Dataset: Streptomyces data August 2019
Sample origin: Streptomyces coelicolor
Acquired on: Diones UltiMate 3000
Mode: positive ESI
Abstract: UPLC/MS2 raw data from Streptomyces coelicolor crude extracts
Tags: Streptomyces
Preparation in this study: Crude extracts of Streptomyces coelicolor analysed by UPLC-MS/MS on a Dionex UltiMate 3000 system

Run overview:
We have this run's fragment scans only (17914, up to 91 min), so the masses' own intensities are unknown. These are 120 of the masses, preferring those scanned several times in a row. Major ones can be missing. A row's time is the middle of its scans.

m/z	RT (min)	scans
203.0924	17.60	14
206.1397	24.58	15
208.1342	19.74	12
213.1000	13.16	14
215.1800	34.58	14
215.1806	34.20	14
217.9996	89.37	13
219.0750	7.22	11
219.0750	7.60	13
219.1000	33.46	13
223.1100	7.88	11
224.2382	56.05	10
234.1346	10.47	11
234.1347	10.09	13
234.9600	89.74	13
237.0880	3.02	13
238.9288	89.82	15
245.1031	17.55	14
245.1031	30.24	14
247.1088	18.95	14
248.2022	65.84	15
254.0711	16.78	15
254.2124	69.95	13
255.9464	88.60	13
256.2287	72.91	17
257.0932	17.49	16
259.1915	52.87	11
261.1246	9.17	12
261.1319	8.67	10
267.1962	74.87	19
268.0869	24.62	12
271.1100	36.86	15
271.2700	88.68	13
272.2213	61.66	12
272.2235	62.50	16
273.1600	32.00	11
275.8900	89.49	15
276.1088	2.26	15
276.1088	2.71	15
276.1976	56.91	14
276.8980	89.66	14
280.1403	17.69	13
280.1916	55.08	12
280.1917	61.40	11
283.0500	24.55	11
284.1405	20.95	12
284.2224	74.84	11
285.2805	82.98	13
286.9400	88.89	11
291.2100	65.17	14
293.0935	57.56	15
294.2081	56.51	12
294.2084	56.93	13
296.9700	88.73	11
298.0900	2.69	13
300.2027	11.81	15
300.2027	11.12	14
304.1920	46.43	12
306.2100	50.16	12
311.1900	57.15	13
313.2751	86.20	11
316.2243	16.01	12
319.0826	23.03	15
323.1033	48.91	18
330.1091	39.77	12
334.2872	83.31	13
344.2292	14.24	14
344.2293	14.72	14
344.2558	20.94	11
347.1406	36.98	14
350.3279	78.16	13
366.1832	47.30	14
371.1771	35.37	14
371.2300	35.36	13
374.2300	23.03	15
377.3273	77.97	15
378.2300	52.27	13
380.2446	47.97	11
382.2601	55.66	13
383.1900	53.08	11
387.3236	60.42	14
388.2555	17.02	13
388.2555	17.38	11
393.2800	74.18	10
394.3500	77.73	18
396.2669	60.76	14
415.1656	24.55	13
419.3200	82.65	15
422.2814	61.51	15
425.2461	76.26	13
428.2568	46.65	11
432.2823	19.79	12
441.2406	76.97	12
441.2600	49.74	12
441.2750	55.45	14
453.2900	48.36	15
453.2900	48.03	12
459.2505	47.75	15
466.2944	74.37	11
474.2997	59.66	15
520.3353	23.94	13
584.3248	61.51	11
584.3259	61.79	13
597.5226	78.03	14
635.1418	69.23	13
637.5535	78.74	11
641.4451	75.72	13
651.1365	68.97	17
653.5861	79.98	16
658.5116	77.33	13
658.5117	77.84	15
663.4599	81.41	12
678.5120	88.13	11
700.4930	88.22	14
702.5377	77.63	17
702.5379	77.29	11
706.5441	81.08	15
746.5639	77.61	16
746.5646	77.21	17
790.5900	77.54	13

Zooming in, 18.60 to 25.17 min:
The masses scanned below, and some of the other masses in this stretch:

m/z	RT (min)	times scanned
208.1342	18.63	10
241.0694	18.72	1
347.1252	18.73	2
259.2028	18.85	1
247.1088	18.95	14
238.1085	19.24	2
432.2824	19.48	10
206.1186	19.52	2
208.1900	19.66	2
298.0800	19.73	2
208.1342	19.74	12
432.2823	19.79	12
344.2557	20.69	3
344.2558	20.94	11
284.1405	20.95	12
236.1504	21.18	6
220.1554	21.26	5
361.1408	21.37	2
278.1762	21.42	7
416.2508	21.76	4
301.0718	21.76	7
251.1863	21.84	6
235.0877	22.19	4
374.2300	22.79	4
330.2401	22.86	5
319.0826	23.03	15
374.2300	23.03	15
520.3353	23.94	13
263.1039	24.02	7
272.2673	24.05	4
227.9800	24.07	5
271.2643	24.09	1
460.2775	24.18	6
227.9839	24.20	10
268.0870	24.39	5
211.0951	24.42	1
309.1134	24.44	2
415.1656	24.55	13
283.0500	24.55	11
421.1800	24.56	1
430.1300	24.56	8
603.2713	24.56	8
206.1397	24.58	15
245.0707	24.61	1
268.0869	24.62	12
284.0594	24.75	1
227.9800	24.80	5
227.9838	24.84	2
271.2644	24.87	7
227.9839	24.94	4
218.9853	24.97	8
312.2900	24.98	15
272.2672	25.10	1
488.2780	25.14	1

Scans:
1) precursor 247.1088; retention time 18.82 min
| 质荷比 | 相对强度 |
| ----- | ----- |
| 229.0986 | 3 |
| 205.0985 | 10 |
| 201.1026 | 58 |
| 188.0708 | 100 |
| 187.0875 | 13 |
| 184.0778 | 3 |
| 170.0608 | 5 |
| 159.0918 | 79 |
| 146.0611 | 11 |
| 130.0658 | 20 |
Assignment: Fragments: 188.0708 C11H10NO2+, 159.0918 C10H11N2+. Likely N-Acetyltryptophan, CC(=O)NC(Cc1c[nH]c2ccccc12)C(=O)O (C13H14N2O3, [M+H]+). Class: Carboxylic acids and derivatives.
Chance of each structure for C13H14N2O3 [M+H]+:
89% N-Acetyltryptophan, CC(=O)NC(Cc1c[nH]c2ccccc12)C(=O)O
11% something else

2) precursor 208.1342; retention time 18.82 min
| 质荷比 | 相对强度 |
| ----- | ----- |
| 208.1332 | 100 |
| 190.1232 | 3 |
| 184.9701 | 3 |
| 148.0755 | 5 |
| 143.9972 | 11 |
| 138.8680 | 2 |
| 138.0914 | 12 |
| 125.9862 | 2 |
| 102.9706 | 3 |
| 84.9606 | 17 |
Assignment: Assigned ions: 190.1232 C12H16NO+, 138.0914 C8H12NO+. Composition C12H18NO2+; not identified further.

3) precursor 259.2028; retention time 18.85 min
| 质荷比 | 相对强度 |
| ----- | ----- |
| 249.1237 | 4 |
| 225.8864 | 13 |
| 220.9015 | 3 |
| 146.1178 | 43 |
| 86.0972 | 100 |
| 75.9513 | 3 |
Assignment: Assigned product ions: 146.1178 C7H16NO2+, 86.0972 C5H12N+. C13H27N2O3+; most likely C13H26N2O3 as [M+H]+. No structure assigned. Class: Carboxylic acids and derivatives.

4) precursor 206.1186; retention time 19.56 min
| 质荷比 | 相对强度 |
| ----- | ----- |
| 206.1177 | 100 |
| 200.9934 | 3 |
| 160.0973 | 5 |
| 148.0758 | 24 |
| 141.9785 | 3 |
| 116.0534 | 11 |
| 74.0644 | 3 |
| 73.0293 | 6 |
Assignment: Fragment formulas: 148.0758 C9H10NO+, 73.0293 C3H5O2+. Composition C12H16NO2+; not identified further.

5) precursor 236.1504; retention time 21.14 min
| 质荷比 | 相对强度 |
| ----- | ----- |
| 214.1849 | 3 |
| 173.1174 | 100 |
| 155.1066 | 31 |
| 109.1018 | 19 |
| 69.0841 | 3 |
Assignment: Assigned product ions: 173.1174 C9H17O3+, 155.1066 C9H15O2+, 109.1018 C8H13+. C10H22NO5+; most likely C10H18O5 as [M+NH4]+. No structure assigned.
Chance of each structure for C10H18O5 [M+NH4]+:
12% 2-Hydroxydecanedioic acid, O=C(O)CCCCCCCC(O)C(=O)O
88% something else

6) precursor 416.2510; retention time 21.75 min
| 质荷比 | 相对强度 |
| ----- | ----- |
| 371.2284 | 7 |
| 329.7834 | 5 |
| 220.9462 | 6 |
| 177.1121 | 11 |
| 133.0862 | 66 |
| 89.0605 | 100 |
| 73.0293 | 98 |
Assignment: Fragment formulas: 133.0862 C6H13O3+, 89.0605 C4H9O2+, 73.0293 C3H5O2+. C17H38NO10+; most likely C17H34O10 as [M+NH4]+. No structure assigned. Class: Carboxylic acids and derivatives.
Chance of each structure for C17H34O10 [M+NH4]+:
21% O=COCCOCCOCCOCCOCCOCCOCCOCCO (in silico)
79% something else

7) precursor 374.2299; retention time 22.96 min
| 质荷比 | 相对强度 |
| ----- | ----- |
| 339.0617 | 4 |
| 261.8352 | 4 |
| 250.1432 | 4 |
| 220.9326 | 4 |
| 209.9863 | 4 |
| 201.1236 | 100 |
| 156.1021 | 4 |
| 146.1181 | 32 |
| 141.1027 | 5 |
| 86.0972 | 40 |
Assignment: Fragments: 201.1236 C9H17N2O3+, 146.1181 C7H16NO2+, 86.0972 C5H12N+. C17H32N3O6+; most likely C17H31N3O6 as [M+H]+. No structure assigned. Class: Polypeptides.

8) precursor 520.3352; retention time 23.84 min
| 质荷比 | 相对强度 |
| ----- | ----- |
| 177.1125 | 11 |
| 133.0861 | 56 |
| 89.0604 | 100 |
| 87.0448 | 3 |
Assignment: Assigned ions: 177.1125 C8H17O4+, 133.0861 C6H13O3+, 89.0604 C4H9O2+. C22H46O12, seen as [M+NH4]+. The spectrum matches undecaethylene glycol, OCCOCCOCCOCCOCCOCCOCCOCCOCCOCCOCCO (MSI level 2). Class: Organic oxygen compounds > Organooxygen compounds.

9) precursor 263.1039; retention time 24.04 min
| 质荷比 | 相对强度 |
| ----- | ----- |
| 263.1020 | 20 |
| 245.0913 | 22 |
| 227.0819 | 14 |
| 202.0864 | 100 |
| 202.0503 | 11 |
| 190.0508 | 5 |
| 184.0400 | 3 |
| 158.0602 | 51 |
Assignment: Assigned ions: 227.0819 C13H11N2O2+, 202.0503 C11H8NO3+, 190.0508 C10H8NO3+, 158.0602 C10H8NO+. C13H15N2O4+; most likely C13H14N2O4 as [M+H]+. No structure assigned.

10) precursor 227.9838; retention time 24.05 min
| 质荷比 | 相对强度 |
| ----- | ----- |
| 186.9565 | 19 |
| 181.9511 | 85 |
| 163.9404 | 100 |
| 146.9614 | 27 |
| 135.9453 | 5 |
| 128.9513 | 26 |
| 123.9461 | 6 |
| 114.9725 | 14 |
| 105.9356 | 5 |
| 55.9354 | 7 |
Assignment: Likely inorganic or metal-containing ion.

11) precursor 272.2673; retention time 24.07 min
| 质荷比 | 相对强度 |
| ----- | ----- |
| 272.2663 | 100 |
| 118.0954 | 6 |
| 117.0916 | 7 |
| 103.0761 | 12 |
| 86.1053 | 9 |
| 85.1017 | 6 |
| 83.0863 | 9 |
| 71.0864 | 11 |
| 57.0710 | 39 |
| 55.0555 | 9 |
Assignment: C17H35O2+; most likely C17H34O2 as [M+H]+. No structure assigned. Class: Fatty Acyls. What was isolated is the M+1 isotope of that ion.

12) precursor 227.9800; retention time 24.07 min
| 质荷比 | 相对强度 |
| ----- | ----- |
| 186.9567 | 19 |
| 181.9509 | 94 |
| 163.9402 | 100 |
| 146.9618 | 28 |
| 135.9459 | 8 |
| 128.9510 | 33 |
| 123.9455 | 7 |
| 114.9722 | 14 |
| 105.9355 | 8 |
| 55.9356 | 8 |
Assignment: Likely inorganic or metal-containing ion.

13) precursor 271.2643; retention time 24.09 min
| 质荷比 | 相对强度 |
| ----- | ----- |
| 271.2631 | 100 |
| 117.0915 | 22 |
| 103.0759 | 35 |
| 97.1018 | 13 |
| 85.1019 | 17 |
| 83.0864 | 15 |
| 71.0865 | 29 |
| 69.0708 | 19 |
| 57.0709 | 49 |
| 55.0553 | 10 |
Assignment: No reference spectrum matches. No formula scored well. Fragments with one fitting formula: 117.0915 C6H13O2+, 103.0759 C5H11O2+, 85.1019 C6H13+, 83.0864 C6H11+, 71.0865 C5H11+.

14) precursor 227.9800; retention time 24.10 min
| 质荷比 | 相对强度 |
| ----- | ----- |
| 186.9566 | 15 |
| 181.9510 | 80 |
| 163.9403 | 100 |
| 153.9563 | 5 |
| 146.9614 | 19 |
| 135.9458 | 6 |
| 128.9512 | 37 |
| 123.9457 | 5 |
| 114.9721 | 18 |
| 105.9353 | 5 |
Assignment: Likely inorganic or metal-containing ion.

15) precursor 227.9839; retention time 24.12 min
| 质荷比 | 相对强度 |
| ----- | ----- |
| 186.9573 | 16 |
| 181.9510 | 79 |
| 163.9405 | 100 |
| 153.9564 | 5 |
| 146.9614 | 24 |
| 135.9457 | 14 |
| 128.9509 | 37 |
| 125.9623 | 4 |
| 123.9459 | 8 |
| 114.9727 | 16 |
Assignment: Likely inorganic or metal-containing ion.

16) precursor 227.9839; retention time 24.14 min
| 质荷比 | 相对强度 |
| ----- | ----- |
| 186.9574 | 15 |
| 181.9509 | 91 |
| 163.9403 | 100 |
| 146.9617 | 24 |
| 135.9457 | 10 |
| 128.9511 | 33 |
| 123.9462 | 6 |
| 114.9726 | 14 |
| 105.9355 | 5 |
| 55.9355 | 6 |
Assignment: Likely inorganic or metal-containing ion.

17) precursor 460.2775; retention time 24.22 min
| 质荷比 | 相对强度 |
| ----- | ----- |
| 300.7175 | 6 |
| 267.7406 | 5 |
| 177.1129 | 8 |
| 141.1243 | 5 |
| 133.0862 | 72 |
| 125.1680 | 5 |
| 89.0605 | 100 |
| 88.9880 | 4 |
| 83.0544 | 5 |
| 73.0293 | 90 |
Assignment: Assigned ions: 133.0862 C6H13O3+, 89.0605 C4H9O2+, 73.0293 C3H5O2+. C19H42NO11+; most likely C19H38O11 as [M+NH4]+. No structure assigned. Class: Carboxylic acids and derivatives.
Chance of each structure for C19H38O11 [M+NH4]+:
21% O=COCCOCCOCCOCCOCCOCCOCCOCCOCCO (in silico)
79% something else

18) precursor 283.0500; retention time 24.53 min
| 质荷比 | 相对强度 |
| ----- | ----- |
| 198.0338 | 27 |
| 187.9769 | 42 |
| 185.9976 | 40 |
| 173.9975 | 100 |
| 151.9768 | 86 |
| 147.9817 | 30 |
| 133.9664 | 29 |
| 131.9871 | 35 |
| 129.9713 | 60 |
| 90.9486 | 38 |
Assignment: Likely inorganic or metal-containing ion.

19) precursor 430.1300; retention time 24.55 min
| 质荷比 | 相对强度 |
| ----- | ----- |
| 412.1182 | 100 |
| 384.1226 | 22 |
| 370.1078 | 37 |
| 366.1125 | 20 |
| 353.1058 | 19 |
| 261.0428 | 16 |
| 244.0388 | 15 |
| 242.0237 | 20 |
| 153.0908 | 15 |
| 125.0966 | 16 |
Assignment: Fragments: 412.1182 C18H15FN7O4+, 384.1226 C17H15FN7O3+, 370.1078 C16H13FN7O3+, 366.1125 C17H13FN7O2+, 125.0966 C8H13O+. C18H17FN7O5+ fits the precursor's mass; [M+H]+ of C18H16FN7O5. Structure not assigned.

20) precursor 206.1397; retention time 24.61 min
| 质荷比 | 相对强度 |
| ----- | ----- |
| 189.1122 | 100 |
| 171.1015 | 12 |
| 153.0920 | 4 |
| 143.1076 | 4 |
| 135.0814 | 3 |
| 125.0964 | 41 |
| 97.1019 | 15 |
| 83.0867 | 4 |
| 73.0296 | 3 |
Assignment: Assigned ions: 153.0920 C9H13O2+, 143.1076 C8H15O2+, 125.0964 C8H13O+, 97.1019 C7H13+. Composition C9H20NO4+; not identified further.

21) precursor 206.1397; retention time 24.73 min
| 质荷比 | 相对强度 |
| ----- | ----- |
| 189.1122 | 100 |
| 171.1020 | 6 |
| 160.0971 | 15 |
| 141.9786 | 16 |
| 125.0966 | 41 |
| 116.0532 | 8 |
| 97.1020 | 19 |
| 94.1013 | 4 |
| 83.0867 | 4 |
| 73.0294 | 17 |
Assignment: Peaks explained: 125.0966 C8H13O+, 97.1020 C7H13+. Composition C9H20NO4+; not identified further.

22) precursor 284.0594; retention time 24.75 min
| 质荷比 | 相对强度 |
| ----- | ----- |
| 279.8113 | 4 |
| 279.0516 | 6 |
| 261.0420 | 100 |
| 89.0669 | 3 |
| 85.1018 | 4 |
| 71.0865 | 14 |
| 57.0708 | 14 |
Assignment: Likely metal adduct ion.

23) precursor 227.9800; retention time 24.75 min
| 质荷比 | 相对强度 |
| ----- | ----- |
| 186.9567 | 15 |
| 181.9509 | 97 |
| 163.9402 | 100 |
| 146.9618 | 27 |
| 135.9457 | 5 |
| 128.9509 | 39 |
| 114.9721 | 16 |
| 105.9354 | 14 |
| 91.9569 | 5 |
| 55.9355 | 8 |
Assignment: Likely inorganic or metal-containing ion.

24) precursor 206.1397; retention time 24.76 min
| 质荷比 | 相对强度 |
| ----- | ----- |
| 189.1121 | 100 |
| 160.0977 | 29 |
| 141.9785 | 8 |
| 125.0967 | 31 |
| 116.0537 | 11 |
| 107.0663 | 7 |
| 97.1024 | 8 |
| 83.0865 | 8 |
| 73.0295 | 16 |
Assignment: Composition C9H20NO4+; not identified further.

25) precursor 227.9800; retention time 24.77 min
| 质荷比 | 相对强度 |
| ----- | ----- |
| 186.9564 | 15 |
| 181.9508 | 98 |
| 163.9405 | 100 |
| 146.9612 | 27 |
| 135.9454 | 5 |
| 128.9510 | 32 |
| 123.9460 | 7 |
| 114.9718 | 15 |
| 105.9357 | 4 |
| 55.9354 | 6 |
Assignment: Likely inorganic or metal-containing ion.

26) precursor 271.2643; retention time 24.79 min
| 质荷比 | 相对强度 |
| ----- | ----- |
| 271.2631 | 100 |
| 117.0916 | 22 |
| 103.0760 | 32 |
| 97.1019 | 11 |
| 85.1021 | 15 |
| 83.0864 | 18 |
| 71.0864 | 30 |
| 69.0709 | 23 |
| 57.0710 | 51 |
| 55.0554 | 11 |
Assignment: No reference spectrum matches. No formula scored well. Fragments with one fitting formula: 117.0916 C6H13O2+, 103.0760 C5H11O2+, 85.1021 C6H13+, 83.0864 C6H11+, 71.0864 C5H11+.

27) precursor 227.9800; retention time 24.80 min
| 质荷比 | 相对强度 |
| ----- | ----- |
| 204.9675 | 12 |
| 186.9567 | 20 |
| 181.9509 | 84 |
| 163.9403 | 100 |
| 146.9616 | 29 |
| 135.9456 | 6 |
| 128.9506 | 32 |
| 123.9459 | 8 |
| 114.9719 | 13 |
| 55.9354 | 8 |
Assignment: Likely inorganic or metal-containing ion.

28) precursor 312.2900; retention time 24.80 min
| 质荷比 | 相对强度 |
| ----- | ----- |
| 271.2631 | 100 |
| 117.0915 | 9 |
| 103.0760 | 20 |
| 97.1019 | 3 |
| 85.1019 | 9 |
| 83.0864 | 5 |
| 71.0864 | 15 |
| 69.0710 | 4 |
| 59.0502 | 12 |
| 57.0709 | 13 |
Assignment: Assigned product ions: 103.0760 C5H11O2+, 71.0864 C5H11+, 59.0502 C3H7O+, 57.0709 C4H9+. Ion formula probably C19H38NO2+.

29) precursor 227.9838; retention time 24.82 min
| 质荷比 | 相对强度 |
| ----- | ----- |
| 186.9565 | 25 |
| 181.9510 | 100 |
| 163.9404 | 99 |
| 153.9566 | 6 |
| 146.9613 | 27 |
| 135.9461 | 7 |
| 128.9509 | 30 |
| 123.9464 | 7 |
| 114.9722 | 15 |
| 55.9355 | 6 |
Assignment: Likely inorganic or metal-containing ion.

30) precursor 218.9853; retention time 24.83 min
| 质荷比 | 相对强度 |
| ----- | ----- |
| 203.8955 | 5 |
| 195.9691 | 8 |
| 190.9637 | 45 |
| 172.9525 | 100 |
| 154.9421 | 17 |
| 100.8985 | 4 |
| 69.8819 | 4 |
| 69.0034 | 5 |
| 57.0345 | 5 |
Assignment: Likely inorganic or metal-containing ion.

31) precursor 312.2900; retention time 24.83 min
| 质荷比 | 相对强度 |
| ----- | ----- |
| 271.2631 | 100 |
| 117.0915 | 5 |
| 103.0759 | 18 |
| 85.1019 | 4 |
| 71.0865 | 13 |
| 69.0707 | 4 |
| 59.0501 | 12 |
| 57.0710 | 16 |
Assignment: Assigned product ions: 103.0759 C5H11O2+, 71.0865 C5H11+, 59.0501 C3H7O+, 57.0710 C4H9+. Ion formula probably C19H38NO2+.

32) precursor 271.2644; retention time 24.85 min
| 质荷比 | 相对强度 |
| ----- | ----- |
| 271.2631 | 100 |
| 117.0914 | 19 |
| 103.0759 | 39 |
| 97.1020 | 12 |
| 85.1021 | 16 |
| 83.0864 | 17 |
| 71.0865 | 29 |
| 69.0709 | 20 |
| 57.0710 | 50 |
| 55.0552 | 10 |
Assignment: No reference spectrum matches. No formula scored well. Fragments with one fitting formula: 117.0914 C6H13O2+, 103.0759 C5H11O2+, 97.1020 C7H13+, 85.1021 C6H13+, 83.0864 C6H11+.

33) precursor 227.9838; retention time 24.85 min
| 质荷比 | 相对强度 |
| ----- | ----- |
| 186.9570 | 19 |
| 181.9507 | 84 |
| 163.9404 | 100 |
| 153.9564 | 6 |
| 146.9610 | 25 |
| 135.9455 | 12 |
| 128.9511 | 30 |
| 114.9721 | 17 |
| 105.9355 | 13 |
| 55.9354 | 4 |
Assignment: Likely inorganic or metal-containing ion.

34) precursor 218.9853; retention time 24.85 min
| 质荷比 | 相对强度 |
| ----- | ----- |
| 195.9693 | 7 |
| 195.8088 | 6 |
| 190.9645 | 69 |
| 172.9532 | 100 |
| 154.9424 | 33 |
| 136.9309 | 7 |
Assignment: Likely inorganic or metal-containing ion.

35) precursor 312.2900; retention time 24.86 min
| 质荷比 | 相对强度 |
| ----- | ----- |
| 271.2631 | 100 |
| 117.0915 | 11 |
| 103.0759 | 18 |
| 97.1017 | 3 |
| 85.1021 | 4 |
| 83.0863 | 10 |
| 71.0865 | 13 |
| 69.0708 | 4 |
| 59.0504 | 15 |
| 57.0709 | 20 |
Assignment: Fragment formulas: 103.0759 C5H11O2+, 59.0504 C3H7O+, 57.0709 C4H9+. Ion formula probably C19H38NO2+.

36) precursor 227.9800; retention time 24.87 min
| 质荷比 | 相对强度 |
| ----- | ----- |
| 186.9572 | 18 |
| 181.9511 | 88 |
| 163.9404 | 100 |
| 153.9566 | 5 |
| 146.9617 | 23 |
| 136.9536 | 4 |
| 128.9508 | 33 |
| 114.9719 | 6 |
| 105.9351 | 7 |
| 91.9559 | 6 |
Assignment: Likely inorganic or metal-containing ion.

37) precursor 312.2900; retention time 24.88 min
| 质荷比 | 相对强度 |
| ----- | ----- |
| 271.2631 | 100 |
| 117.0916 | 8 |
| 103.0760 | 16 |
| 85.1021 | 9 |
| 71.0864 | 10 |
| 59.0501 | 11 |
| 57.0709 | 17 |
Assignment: Peaks explained: 103.0760 C5H11O2+, 57.0709 C4H9+. Ion formula probably C19H38NO2+.

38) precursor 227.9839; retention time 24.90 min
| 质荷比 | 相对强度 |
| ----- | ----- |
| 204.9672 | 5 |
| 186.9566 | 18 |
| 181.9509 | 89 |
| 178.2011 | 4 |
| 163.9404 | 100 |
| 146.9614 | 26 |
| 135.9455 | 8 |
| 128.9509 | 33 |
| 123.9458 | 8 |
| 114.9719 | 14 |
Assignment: Likely inorganic or metal-containing ion.

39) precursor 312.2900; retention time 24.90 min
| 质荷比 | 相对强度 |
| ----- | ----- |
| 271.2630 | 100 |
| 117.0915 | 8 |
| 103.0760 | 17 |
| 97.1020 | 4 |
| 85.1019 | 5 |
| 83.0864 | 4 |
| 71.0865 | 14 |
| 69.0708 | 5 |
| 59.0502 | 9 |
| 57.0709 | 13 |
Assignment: Fragment formulas: 103.0760 C5H11O2+, 71.0865 C5H11+, 59.0502 C3H7O+, 57.0709 C4H9+. Ion formula probably C19H38NO2+.

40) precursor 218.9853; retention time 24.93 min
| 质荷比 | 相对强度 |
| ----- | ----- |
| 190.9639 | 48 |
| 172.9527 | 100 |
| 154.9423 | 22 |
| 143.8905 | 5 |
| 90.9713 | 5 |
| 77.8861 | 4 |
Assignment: Likely inorganic or metal-containing ion.

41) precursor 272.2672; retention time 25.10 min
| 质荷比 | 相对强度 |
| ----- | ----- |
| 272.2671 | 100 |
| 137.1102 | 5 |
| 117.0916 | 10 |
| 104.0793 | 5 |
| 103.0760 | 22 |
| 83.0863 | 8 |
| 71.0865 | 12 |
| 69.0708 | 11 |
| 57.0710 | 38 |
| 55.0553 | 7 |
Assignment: C17H35O2+; most likely C17H34O2 as [M+H]+. No structure assigned. Class: Fatty Acyls. What was isolated is the M+1 isotope of that ion.

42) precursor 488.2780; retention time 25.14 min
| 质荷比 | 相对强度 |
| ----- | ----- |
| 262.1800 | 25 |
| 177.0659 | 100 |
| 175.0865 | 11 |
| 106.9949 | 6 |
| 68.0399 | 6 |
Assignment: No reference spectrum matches. Candidate ion formulas, none certain: C22H44NNaO7P+ 0.17.

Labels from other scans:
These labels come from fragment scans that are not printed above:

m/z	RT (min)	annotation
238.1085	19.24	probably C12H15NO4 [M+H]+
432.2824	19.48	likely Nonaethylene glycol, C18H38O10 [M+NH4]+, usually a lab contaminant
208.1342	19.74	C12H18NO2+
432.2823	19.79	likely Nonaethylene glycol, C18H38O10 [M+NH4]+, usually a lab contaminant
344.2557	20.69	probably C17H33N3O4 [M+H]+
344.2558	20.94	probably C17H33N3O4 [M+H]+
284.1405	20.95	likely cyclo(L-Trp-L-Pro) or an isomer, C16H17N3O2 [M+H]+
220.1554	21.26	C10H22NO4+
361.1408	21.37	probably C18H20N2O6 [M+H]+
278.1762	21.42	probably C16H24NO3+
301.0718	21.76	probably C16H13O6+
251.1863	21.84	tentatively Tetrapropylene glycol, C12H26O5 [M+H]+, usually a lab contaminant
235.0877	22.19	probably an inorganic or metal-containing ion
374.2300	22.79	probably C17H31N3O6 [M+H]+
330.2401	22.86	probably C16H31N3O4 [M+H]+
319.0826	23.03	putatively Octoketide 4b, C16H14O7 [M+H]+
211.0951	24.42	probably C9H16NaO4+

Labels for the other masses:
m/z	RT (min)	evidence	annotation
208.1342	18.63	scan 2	probably C12H18NO2+
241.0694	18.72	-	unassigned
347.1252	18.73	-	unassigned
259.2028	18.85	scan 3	probably C13H26N2O3 [M+H]+
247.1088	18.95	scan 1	likely N-Acetyltryptophan, C13H14N2O3 [M+H]+
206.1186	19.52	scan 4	C12H16NO2+
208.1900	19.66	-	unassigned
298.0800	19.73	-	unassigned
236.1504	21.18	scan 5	probably C10H18O5 [M+NH4]+
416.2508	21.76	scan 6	probably C17H34O10 [M+NH4]+, in a PEG-type series, so probably a contaminant
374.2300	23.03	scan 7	probably C17H31N3O6 [M+H]+
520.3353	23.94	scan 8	putatively undecaethylene glycol, C22H46O12 [M+NH4]+, usually a lab contaminant
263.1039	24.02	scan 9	probably C13H14N2O4 [M+H]+
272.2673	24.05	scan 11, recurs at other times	perhaps an isotope peak of C17H35O2+ (perhaps background, or a peak's tail)
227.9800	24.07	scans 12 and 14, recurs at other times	probably an inorganic or metal-containing ion (perhaps background, or a peak's tail)
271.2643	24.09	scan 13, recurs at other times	unassigned (perhaps background, or a peak's tail)
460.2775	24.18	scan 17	probably C19H38O11 [M+NH4]+, in a PEG-type series, so probably a contaminant
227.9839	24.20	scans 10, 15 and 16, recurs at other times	probably an inorganic or metal-containing ion (perhaps background, or a peak's tail)
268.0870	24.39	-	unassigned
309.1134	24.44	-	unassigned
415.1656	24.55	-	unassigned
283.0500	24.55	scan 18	probably an inorganic or metal-containing ion
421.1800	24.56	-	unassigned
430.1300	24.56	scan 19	probably C18H16FN7O5 [M+H]+
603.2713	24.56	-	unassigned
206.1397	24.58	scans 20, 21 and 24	probably C9H20NO4+
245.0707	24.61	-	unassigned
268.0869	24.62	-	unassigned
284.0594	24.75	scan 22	probably a metal adduct ion
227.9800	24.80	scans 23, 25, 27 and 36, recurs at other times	probably an inorganic or metal-containing ion (perhaps background, or a peak's tail)
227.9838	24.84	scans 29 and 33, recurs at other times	probably an inorganic or metal-containing ion (perhaps background, or a peak's tail)
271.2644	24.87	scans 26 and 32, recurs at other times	unassigned (perhaps background, or a peak's tail)
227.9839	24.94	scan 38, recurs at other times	probably an inorganic or metal-containing ion (perhaps background, or a peak's tail)
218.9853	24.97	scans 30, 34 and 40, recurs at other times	probably an inorganic or metal-containing ion (perhaps background, or a peak's tail)
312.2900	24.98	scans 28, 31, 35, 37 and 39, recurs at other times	tentatively C19H38NO2+ (perhaps background, or a peak's tail)
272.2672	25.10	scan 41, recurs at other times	perhaps an isotope peak of C17H35O2+ (perhaps background, or a peak's tail)
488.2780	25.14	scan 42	unassigned